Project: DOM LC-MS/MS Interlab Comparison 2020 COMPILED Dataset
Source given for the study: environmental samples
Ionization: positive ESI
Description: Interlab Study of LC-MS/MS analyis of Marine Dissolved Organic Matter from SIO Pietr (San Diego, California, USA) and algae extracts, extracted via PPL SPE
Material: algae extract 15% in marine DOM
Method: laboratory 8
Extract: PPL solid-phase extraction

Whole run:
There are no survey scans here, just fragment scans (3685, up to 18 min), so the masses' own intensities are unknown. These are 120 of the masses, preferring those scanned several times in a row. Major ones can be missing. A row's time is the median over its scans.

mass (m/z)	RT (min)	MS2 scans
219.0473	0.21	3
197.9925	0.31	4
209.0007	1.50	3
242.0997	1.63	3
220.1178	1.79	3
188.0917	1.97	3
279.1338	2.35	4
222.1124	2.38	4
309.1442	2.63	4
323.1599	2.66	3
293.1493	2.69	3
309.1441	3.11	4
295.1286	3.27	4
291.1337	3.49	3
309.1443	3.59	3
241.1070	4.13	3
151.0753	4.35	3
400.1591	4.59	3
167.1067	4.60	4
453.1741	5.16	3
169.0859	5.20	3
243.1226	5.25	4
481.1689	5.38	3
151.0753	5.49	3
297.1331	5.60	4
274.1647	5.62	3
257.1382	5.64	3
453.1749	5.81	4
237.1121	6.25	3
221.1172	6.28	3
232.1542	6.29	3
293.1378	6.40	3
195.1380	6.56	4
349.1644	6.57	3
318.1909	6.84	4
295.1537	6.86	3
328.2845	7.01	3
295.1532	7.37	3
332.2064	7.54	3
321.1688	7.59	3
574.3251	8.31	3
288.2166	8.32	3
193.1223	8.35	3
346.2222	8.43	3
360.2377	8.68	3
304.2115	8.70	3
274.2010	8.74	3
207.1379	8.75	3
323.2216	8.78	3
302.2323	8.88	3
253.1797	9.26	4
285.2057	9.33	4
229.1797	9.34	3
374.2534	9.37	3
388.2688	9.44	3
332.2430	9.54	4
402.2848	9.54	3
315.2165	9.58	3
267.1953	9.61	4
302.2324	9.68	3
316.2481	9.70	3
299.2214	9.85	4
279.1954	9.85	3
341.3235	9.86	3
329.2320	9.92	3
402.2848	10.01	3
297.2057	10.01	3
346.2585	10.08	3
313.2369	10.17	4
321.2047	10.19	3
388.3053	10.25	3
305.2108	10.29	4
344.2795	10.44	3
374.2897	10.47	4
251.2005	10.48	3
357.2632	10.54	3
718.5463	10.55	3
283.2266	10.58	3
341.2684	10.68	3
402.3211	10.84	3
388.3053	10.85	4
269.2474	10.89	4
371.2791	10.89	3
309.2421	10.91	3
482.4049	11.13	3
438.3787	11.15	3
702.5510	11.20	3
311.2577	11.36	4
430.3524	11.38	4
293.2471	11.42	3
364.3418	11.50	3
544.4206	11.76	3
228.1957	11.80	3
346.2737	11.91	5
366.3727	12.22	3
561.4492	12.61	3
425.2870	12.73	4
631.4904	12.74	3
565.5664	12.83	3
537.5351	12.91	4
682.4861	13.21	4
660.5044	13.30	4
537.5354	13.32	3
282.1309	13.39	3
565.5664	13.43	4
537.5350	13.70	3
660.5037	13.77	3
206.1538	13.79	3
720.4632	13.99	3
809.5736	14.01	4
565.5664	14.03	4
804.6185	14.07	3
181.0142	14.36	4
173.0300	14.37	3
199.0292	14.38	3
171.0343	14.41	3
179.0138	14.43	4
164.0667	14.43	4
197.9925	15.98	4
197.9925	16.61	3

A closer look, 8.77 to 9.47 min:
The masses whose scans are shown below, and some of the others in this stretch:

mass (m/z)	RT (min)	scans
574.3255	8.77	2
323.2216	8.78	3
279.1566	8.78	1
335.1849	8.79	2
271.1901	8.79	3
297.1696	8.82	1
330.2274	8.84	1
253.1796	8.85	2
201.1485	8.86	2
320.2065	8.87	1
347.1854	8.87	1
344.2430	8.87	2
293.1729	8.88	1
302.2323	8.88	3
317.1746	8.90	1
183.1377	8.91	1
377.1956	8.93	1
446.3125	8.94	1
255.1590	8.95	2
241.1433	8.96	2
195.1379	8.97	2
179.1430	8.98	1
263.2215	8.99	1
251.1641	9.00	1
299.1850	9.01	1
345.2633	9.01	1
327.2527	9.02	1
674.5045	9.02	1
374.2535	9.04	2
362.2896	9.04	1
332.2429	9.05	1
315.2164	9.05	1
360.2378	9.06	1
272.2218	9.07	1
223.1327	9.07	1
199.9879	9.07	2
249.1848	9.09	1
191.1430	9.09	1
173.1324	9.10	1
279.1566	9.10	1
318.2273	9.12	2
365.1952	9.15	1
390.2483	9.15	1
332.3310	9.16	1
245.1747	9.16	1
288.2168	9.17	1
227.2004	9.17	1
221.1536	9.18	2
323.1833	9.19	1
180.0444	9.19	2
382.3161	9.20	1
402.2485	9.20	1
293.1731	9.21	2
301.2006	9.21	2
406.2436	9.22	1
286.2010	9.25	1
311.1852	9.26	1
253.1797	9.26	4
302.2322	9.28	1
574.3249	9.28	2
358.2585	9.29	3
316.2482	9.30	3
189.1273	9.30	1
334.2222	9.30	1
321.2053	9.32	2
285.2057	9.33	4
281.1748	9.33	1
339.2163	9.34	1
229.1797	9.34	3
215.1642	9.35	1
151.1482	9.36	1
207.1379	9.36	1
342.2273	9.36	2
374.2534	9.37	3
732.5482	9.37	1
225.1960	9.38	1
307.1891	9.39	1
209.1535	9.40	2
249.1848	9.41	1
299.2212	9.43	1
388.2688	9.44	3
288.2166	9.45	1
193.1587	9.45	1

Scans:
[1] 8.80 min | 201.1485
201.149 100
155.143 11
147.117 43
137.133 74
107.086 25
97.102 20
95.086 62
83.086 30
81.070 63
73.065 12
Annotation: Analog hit: Brassylic acid | O=C(O)CCCCCCCCCCCC(=O)O | [M+H-H2O]+ | delta -26.0157 | -C2H2. Ion formula C11H21O3+. The scaffold is a hypothesis.
Annotated peaks:
201.149 = precursor
155.143 = C10H19O+ (loss of CH2O2)
147.117 = C11H15+ (loss of 3 H2O)
137.133 = C10H17+ (loss of CH2O2 + H2O)
107.086 = C8H11+
97.102 = C7H13+
95.086 = C7H11+
83.086 = C6H11+
81.070 = C6H9+
73.065 = C4H9O+

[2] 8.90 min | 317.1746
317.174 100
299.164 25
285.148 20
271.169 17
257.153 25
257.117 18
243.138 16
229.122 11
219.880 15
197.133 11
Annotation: The ion is C19H25O4+.
Annotated peaks:
317.174 = precursor
299.164 = C19H23O3+ (loss of H2O)
285.148 = C18H21O3+ (loss of CH4O)
271.169 = C18H23O2+ (loss of CH2O2)
257.153 = C17H21O2+ (loss of C2H4O2)
257.117 = C16H17O3+ (loss of C3H8O)
243.138 = C16H19O2+ (loss of C3H6O2)
229.122 = C15H17O2+ (loss of C4H8O2)
197.133 = C15H17+

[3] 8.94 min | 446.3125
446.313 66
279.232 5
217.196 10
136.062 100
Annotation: Tentative composition C24H40N5O3+.
Ranked candidates for C24H39N5O3 [M+H]+:
0.11 COC(=O)CCCCCCCCCCCCCCCCC(=O)Nc1ncnc2nc[nH]c12 (in silico)
0.89 something else
Annotated peaks:
446.313 = precursor
279.232 = C18H31O2+
217.196 = C16H25+
136.062 = C5H6N5+

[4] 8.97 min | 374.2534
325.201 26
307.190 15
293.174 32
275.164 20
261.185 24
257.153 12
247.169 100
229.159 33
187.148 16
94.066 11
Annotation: Ion C19H36NO6+, likely [M+NH4]+ of C19H32O6; structure open.
Annotated peaks:
325.201 = C18H29O5+
293.174 = C17H25O4+
275.164 = C17H23O3+
261.185 = C17H25O2+
257.153 = C17H21O2+
247.169 = C16H23O2+
229.159 = C16H21O+
187.148 = C14H19+

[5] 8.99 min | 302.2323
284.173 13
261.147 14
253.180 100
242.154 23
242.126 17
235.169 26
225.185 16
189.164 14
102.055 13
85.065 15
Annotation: Ion C16H32NO4+, likely [M+NH4]+ of C16H28O4; structure open.
Annotated peaks:
253.180 = C15H25O3+
235.169 = C15H23O2+
225.185 = C14H25O2+ (loss of C2H7NO2)
189.164 = C14H21+
85.065 = C5H9O+

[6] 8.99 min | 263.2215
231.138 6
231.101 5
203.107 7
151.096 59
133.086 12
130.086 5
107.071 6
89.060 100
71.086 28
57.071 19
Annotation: [M+H]+ of C14H30O4; a weak lead is 2-[2-(2-octoxyethoxy)ethoxy]ethanol, CCCCCCCCOCCOCCOCCO or something close to it. Class: Organooxygen compounds.
Ranked candidates for C14H30O4 [M+H]+:
0.37 2-[2-(2-octoxyethoxy)ethoxy]ethanol, CCCCCCCCOCCOCCOCCO
0.63 something else
Annotated peaks:
151.096 = C6H15O4+
107.071 = C4H11O3+
71.086 = C5H11+
57.071 = C4H9+

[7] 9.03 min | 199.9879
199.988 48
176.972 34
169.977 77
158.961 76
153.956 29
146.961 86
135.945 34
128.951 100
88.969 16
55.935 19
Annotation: Reads as inorganic or metal-containing ion.

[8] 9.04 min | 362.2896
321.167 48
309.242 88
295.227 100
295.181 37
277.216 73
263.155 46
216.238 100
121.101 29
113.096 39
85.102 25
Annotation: Tentative composition C19H40NO5+.
Annotated peaks:
309.242 = C19H33O3+ (loss of 2 H2O + NH3)
295.227 = C18H31O3+
277.216 = C18H29O2+
121.101 = C9H13+
113.096 = C7H13O+
85.102 = C6H13+

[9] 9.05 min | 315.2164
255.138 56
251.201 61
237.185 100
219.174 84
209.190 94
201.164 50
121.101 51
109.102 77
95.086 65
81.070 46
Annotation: Ion C17H31O5+, likely [M+H]+ of C17H30O5; structure open.
Annotated peaks:
251.201 = C16H27O2+ (loss of CH2O2 + H2O)
237.185 = C15H25O2+ (loss of C2H6O3)
219.174 = C15H23O+
209.190 = C14H25O+
201.164 = C15H21+
121.101 = C9H13+
109.102 = C8H13+
95.086 = C7H11+
81.070 = C6H9+

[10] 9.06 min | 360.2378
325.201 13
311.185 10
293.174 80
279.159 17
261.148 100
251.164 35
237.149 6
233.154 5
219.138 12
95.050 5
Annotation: The ion is C18H34NO6+.
Annotated peaks:
325.201 = C18H29O5+ (loss of H2O + NH3)
311.185 = C17H27O5+
293.174 = C17H25O4+
279.159 = C16H23O4+
261.148 = C16H21O3+
251.164 = C15H23O3+
233.154 = C15H21O2+
95.050 = C6H7O+

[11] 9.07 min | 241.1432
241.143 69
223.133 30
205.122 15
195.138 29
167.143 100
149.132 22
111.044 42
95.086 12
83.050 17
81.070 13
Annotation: The ion is C13H21O4+. May be an in-source fragment.
Annotated peaks:
241.143 = precursor
223.133 = C13H19O3+ (loss of H2O)
205.122 = C13H17O2+ (loss of 2 H2O)
195.138 = C12H19O2+ (loss of CH2O2)
167.143 = C11H19O+ (loss of C2H2O3)
149.132 = C11H17+ (loss of C2H4O4)
111.044 = C6H7O2+
95.086 = C7H11+
83.050 = C5H7O+
81.070 = C6H9+

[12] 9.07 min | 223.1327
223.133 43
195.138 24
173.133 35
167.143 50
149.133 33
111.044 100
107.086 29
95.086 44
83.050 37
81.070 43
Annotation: The ion is C13H19O3+. May be an in-source fragment.
Annotated peaks:
223.133 = precursor
195.138 = C12H19O2+ (loss of CO)
167.143 = C11H19O+ (loss of C2O2)
149.133 = C11H17+ (loss of C2H2O3)
111.044 = C6H7O2+
107.086 = C8H11+
95.086 = C7H11+
83.050 = C5H7O+
81.070 = C6H9+

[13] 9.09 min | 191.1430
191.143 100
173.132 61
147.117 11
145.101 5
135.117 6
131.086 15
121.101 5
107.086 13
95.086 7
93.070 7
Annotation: The ion is C13H19O+.
Annotated peaks:
191.143 = precursor
173.132 = C13H17+ (loss of H2O)
147.117 = C11H15+ (loss of C2H4O)
145.101 = C11H13+ (loss of C2H6O)
135.117 = C10H15+ (loss of C3H4O)
131.086 = C10H11+ (loss of C3H8O)
121.101 = C9H13+ (loss of C4H6O)
107.086 = C8H11+ (loss of C5H8O)
95.086 = C7H11+ (loss of C6H8O)
93.070 = C7H9+ (loss of C6H10O)

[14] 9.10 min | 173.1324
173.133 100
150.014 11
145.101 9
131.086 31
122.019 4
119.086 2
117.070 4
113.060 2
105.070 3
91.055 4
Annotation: The ion is C13H17+.
Annotated peaks:
173.133 = precursor
145.101 = C11H13+ (loss of C2H4)
131.086 = C10H11+ (loss of C3H6)
119.086 = C9H11+ (loss of C4H6)
117.070 = C9H9+ (loss of C4H8)
105.070 = C8H9+ (loss of C5H8)
91.055 = C7H7+ (loss of C6H10)

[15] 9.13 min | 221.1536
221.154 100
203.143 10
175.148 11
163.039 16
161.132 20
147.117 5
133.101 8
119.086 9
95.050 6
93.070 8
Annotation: The ion is C14H21O2+.
Annotated peaks:
221.154 = precursor
203.143 = C14H19O+ (loss of H2O)
175.148 = C13H19+ (loss of CH2O2)
161.132 = C12H17+ (loss of C2H4O2)
147.117 = C11H15+ (loss of C3H6O2)
133.101 = C10H13+ (loss of C4H8O2)
119.086 = C9H11+
95.050 = C6H7O+
93.070 = C7H9+

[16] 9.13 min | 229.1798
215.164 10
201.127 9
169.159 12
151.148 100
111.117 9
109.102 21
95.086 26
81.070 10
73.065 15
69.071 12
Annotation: Ion C13H25O3+, likely [M+H]+ of C13H24O3; structure open.
Annotated peaks:
215.164 = C12H23O3+ (loss of CH2)
169.159 = C11H21O+ (loss of C2H4O2)
151.148 = C11H19+ (loss of C2H6O3)
111.117 = C8H15+
109.102 = C8H13+
95.086 = C7H11+
81.070 = C6H9+
73.065 = C4H9O+
69.071 = C5H9+

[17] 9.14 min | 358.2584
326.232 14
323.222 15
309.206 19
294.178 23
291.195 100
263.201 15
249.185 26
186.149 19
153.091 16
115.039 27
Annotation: Ion C19H36NO5+, likely [M+NH4]+ of C19H32O5; structure open.
Annotated peaks:
326.232 = C18H32NO4+ (loss of CH4O)
323.222 = C19H31O4+ (loss of H2O + NH3)
291.195 = C18H27O3+
263.201 = C17H27O2+
249.185 = C16H25O2+
186.149 = C10H20NO2+
153.091 = C9H13O2+
115.039 = C5H7O3+

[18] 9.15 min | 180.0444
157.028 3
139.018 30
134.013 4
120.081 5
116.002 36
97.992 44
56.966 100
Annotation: Likely calcium adduct ion: CaC6H10N3O+.

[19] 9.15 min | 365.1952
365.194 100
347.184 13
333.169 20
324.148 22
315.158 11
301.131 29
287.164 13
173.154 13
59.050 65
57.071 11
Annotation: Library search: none. No confident formula. Precursor loses CH4O to 333.169. By mass alone: 173.154 C10H21O2+.

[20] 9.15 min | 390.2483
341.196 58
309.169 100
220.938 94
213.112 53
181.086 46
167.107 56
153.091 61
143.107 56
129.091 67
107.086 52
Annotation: Tentative composition C19H36NO7+.
Ranked candidates for C19H32O7 [M+NH4]+:
0.13 CCOC(=O)C=C(C)CC1OCC(CC2OC2C(C)C(C)O)C(O)C1O
0.05 COC(=O)C=C(C)C(O)C(C)(O)CC(C)CCCCC1OC(=O)C1CO
0.03 COCC1C(=O)OC1CCCCC(C)CC(C)(O)C(O)C(C)=CC(=O)O
0.79 something else
Annotated peaks:
341.196 = C18H29O6+
213.112 = C11H17O4+
181.086 = C10H13O3+
167.107 = C10H15O2+
153.091 = C9H13O2+
143.107 = C8H15O2+
129.091 = C7H13O2+
107.086 = C8H11+

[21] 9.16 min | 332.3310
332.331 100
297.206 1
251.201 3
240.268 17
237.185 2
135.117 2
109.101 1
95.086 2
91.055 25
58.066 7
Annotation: Benzyl-dimethyl-tetradecylammonium, CCCCCCCCCCCCCC[N+](C)(C)Cc1ccccc1 or a close isomer (C23H42N, [M]+). Class: Benzene and substituted derivatives.
Ranked candidates for C23H42N [M]+:
0.46 Benzyl-dimethyl-tetradecylammonium, CCCCCCCCCCCCCC[N+](C)(C)Cc1ccccc1
0.54 something else
Annotated peaks:
332.331 = precursor
240.268 = C16H34N+ (loss of C7H8)
135.117 = C10H15+
109.101 = C8H13+
95.086 = C7H11+
91.055 = C7H7+
58.066 = C3H8N+

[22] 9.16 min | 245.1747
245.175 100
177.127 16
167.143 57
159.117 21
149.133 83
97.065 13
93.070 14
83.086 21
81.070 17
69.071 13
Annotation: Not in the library, but it fragments like Dodecanedioic acid (O=C(O)CCCCCCCCCCC(=O)O) offset by +14.0157 = +CH2. So [M+H]+ of C13H24O4. Likely change: one more CH2 (methylated form or homolog). The formula is firmer than the structure.
Annotated peaks:
245.175 = precursor
177.127 = C12H17O+
167.143 = C11H19O+ (loss of C2H6O3)
159.117 = C12H15+
149.133 = C11H17+
97.065 = C6H9O+
93.070 = C7H9+
83.086 = C6H11+
81.070 = C6H9+
69.071 = C5H9+

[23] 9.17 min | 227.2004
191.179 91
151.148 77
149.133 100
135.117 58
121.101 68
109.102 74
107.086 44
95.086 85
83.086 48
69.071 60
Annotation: Ion C14H27O2+, likely [M+H]+ of C14H26O2; structure open.
Annotated peaks:
191.179 = C14H23+ (loss of 2 H2O)
151.148 = C11H19+ (loss of C3H8O2)
149.133 = C11H17+
121.101 = C9H13+
109.102 = C8H13+
107.086 = C8H11+
95.086 = C7H11+
83.086 = C6H11+
69.071 = C5H9+

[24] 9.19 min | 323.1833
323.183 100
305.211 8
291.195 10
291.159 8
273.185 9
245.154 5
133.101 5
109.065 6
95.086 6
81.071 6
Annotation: Tentative composition C16H28NaO5+. This ion alone may not settle the call.
Annotated peaks:
323.183 = precursor
245.154 = C16H21O2+
133.101 = C10H13+
109.065 = C7H9O+
95.086 = C7H11+
81.071 = C6H9+

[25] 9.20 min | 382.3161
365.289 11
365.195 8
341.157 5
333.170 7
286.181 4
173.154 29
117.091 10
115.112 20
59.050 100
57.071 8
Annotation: Ion C19H44NO6+, likely [M+NH4]+ of C19H40O6; structure open. Class: Organooxygen compounds.
Ranked candidates for C19H40O6 [M+NH4]+:
0.21 5,8,11,14-tetramethyl-4,7,10,13,16-pentaoxaicosan-2-ol, CCCCOCC(C)OCC(C)OCC(C)OCC(C)OCC(C)O
0.10 CCCCOC(C)COC(C)COC(C)COC(C)COC(C)CO
0.06 CC(C)COC(C)COC(C)COC(C)COC(C)COC(C)CO
0.63 something else
Annotated peaks:
365.289 = C19H41O6+ (loss of NH3)
173.154 = C10H21O2+
117.091 = C6H13O2+
115.112 = C7H15O+
59.050 = C3H7O+
57.071 = C4H9+

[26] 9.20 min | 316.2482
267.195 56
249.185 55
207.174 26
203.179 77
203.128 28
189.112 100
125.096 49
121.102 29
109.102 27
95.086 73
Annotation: The ion is C17H34NO4+.
Annotated peaks:
267.195 = C16H27O3+
249.185 = C16H25O2+
207.174 = C14H23O+
203.179 = C15H23+
203.128 = C10H19O4+
189.112 = C9H17O4+
125.096 = C8H13O+
121.102 = C9H13+
109.102 = C8H13+
95.086 = C7H11+

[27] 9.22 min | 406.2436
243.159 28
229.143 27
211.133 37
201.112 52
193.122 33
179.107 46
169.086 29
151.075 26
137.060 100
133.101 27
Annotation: Ion C19H36NO8+, likely [M+NH4]+ of C19H32O8; structure open.
Annotated peaks:
243.159 = C13H23O4+
229.143 = C12H21O4+
211.133 = C12H19O3+
201.112 = C10H17O4+
193.122 = C12H17O2+
179.107 = C11H15O2+
169.086 = C9H13O3+
151.075 = C9H11O2+
137.060 = C8H9O2+
133.101 = C10H13+

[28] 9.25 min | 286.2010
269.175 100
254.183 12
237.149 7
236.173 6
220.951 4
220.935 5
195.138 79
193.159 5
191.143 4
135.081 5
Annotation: The ion is C15H28NO4+.
Annotated peaks:
269.175 = C15H25O4+ (loss of NH3)
237.149 = C14H21O3+
195.138 = C12H19O2+ (loss of C3H9NO2)
193.159 = C13H21O+ (loss of C2H7NO3)
135.081 = C9H11O+

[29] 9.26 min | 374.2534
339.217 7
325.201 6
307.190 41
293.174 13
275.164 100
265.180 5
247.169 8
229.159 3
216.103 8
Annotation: The ion is C19H36NO6+.
Annotated peaks:
339.217 = C19H31O5+ (loss of H2O + NH3)
325.201 = C18H29O5+
307.190 = C18H27O4+
293.174 = C17H25O4+
275.164 = C17H23O3+
265.180 = C16H25O3+
247.169 = C16H23O2+

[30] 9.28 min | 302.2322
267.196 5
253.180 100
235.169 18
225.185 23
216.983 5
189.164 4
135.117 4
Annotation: The ion is C16H32NO4+.
Annotated peaks:
267.196 = C16H27O3+ (loss of H2O + NH3)
253.180 = C15H25O3+
235.169 = C15H23O2+
225.185 = C14H25O2+ (loss of C2H7NO2)
189.164 = C14H21+

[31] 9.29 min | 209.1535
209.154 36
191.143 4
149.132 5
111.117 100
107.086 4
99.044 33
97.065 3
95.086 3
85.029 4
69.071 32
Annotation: The ion is C13H21O2+.
Annotated peaks:
209.154 = precursor
191.143 = C13H19O+ (loss of H2O)
149.132 = C11H17+ (loss of C2H4O2)
111.117 = C8H15+ (loss of C5H6O2)
99.044 = C5H7O2+
69.071 = C5H9+

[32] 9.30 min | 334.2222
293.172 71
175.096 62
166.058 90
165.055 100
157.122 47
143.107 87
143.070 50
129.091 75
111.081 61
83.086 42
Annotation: Ion C16H32NO6+, likely [M+NH4]+ of C16H28O6; structure open.
Annotated peaks:
175.096 = C8H15O4+
165.055 = C9H9O3+
157.122 = C9H17O2+
143.107 = C8H15O2+
143.070 = C7H11O3+
129.091 = C7H13O2+
111.081 = C7H11O+
83.086 = C6H11+

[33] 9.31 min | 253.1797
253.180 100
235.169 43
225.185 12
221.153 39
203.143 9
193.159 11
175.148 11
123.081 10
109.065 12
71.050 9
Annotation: The ion is C15H25O3+.
Annotated peaks:
253.180 = precursor
235.169 = C15H23O2+ (loss of H2O)
225.185 = C14H25O2+ (loss of CO)
221.153 = C14H21O2+ (loss of CH4O)
203.143 = C14H19O+
193.159 = C13H21O+ (loss of C2H4O2)
175.148 = C13H19+ (loss of C2H6O3)
123.081 = C8H11O+
109.065 = C7H9O+
71.050 = C4H7O+

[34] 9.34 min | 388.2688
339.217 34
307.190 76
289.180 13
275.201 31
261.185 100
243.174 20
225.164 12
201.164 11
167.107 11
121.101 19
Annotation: The ion is C20H38NO6+.
Annotated peaks:
339.217 = C19H31O5+
307.190 = C18H27O4+
289.180 = C18H25O3+
275.201 = C18H27O2+
261.185 = C17H25O2+
243.174 = C17H23O+
225.164 = C17H21+
201.164 = C15H21+
167.107 = C10H15O2+
121.101 = C9H13+

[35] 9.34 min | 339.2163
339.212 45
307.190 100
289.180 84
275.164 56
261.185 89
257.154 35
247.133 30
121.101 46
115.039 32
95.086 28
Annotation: The ion is C19H31O5+.
Annotated peaks:
307.190 = C18H27O4+ (loss of CH4O)
289.180 = C18H25O3+
275.164 = C17H23O3+
261.185 = C17H25O2+ (loss of C2H6O3)
257.154 = C17H21O2+
121.101 = C9H13+
115.039 = C5H7O3+
95.086 = C7H11+

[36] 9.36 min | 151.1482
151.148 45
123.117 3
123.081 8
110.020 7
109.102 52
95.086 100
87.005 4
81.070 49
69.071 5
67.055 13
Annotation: The ion is C11H19+.
Annotated peaks:
151.148 = precursor
109.102 = C8H13+ (loss of C3H6)
95.086 = C7H11+ (loss of C4H8)
81.070 = C6H9+ (loss of C5H10)
69.071 = C5H9+ (loss of C6H10)
67.055 = C5H7+ (loss of C6H12)

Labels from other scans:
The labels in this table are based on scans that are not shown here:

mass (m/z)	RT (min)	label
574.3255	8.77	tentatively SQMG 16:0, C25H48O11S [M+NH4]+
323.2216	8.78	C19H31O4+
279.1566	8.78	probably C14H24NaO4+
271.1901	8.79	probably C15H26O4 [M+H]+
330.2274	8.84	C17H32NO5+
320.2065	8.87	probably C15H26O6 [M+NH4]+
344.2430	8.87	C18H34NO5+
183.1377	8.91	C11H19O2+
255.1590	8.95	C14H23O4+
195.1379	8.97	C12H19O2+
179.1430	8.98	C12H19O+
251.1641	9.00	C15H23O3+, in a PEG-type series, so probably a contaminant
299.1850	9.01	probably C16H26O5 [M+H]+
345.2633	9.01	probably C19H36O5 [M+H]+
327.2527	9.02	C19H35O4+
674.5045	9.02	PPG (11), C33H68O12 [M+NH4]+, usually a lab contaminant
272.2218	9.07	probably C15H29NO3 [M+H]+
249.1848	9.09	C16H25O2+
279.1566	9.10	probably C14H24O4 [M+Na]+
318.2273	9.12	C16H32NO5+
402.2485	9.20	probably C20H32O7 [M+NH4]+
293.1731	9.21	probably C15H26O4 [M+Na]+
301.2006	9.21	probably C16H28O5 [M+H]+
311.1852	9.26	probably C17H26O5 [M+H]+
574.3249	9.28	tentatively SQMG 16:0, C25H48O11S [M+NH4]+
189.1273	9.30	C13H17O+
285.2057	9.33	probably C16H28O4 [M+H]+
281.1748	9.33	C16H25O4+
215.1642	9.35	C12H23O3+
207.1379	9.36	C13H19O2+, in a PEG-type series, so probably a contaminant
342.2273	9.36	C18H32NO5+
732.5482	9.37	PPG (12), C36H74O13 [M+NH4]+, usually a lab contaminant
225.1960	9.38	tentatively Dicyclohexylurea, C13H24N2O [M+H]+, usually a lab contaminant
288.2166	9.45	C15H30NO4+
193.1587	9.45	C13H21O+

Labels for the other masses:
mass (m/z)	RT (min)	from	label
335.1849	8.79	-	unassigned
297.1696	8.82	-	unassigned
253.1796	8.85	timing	probably [M+H-H2O]+ of the molecule that gives 271.1901 (C15H26O4)
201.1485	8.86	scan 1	C11H21O3+
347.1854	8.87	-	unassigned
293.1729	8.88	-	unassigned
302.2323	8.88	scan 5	probably C16H28O4 [M+NH4]+
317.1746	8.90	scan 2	C19H25O4+
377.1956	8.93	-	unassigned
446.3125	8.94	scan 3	tentatively C24H40N5O3+
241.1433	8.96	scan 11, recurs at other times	C13H21O4+ (perhaps background, or a peak's tail)
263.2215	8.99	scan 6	tentatively 2-[2-(2-octoxyethoxy)ethoxy]ethanol or an isomer, C14H30O4 [M+H]+, usually a lab contaminant
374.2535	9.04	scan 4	probably C19H32O6 [M+NH4]+
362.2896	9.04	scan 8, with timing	probably [M+NH4]+ of the molecule that gives 345.2633 (C19H36O5)
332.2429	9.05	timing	probably [M+NH4]+ of the molecule that gives 315.2164 (C17H30O5)
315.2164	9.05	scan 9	probably C17H30O5 [M+H]+
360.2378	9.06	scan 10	C18H34NO6+
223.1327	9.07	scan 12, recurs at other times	C13H19O3+ (perhaps background, or a peak's tail)
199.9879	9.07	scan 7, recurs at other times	probably an inorganic or metal-containing ion (perhaps background, or a peak's tail)
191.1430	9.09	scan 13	C13H19O+
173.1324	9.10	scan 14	C13H17+
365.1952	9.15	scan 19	unassigned
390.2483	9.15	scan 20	tentatively C19H36NO7+
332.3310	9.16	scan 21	Benzyl-dimethyl-tetradecylammonium or an isomer, C23H42N [M]+, usually a lab contaminant
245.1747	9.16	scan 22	probably C13H24O4 [M+H]+
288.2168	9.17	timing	probably [M+NH4]+ of the molecule that gives 293.1731 (C15H26O4)
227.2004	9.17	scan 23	probably C14H26O2 [M+H]+
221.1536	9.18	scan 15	C14H21O2+
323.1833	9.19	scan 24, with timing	probably [M+Na]+ of the molecule that gives 301.2006 (C16H28O5)
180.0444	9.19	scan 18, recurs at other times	probably a calcium adduct ion (perhaps background, or a peak's tail)
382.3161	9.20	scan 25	probably C19H40O6 [M+NH4]+
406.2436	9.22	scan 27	probably C19H32O8 [M+NH4]+
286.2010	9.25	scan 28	C15H28NO4+
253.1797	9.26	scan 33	C15H25O3+
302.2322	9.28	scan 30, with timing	probably [M+NH4]+ of the molecule that gives 285.2057 (C16H28O4)
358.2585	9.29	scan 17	probably C19H32O5 [M+NH4]+
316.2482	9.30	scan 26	C17H34NO4+
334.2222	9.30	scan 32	probably C16H28O6 [M+NH4]+
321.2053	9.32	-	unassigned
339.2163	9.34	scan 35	C19H31O5+, in a PEG-type series, so probably a contaminant
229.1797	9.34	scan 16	probably C13H24O3 [M+H]+
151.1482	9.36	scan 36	C11H19+
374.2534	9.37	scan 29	C19H36NO6+
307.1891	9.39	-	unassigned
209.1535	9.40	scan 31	C13H21O2+
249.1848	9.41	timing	probably [M+H-2H2O]+ of the molecule that gives 285.2057 (C16H28O4)
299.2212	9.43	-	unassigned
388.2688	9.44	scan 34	C20H38NO6+

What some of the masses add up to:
- At 8.79 min, 2 masses probably come from one molecule, C15H26O4: 271.1901 [M+H]+ and 253.1796 [M+H-H2O]+.
- At 9.01 min, 2 masses probably come from one molecule, C19H36O5: 345.2633 [M+H]+ and 362.2896 [M+NH4]+.
- At 9.05 min, 2 masses probably come from one molecule, C17H30O5: 315.2164 [M+H]+ and 332.2429 [M+NH4]+.
- At 9.21 min, 2 masses probably come from one molecule, C15H26O4: 293.1731 [M+Na]+ and 288.2168 [M+NH4]+.
- At 9.21 min, 2 masses probably come from one molecule, C16H28O5: 301.2006 [M+H]+ and 323.1833 [M+Na]+.
- At 9.33 min, 3 masses probably come from one molecule, C16H28O4: 285.2057 [M+H]+, 302.2322 [M+NH4]+ and 249.1848 [M+H-2H2O]+.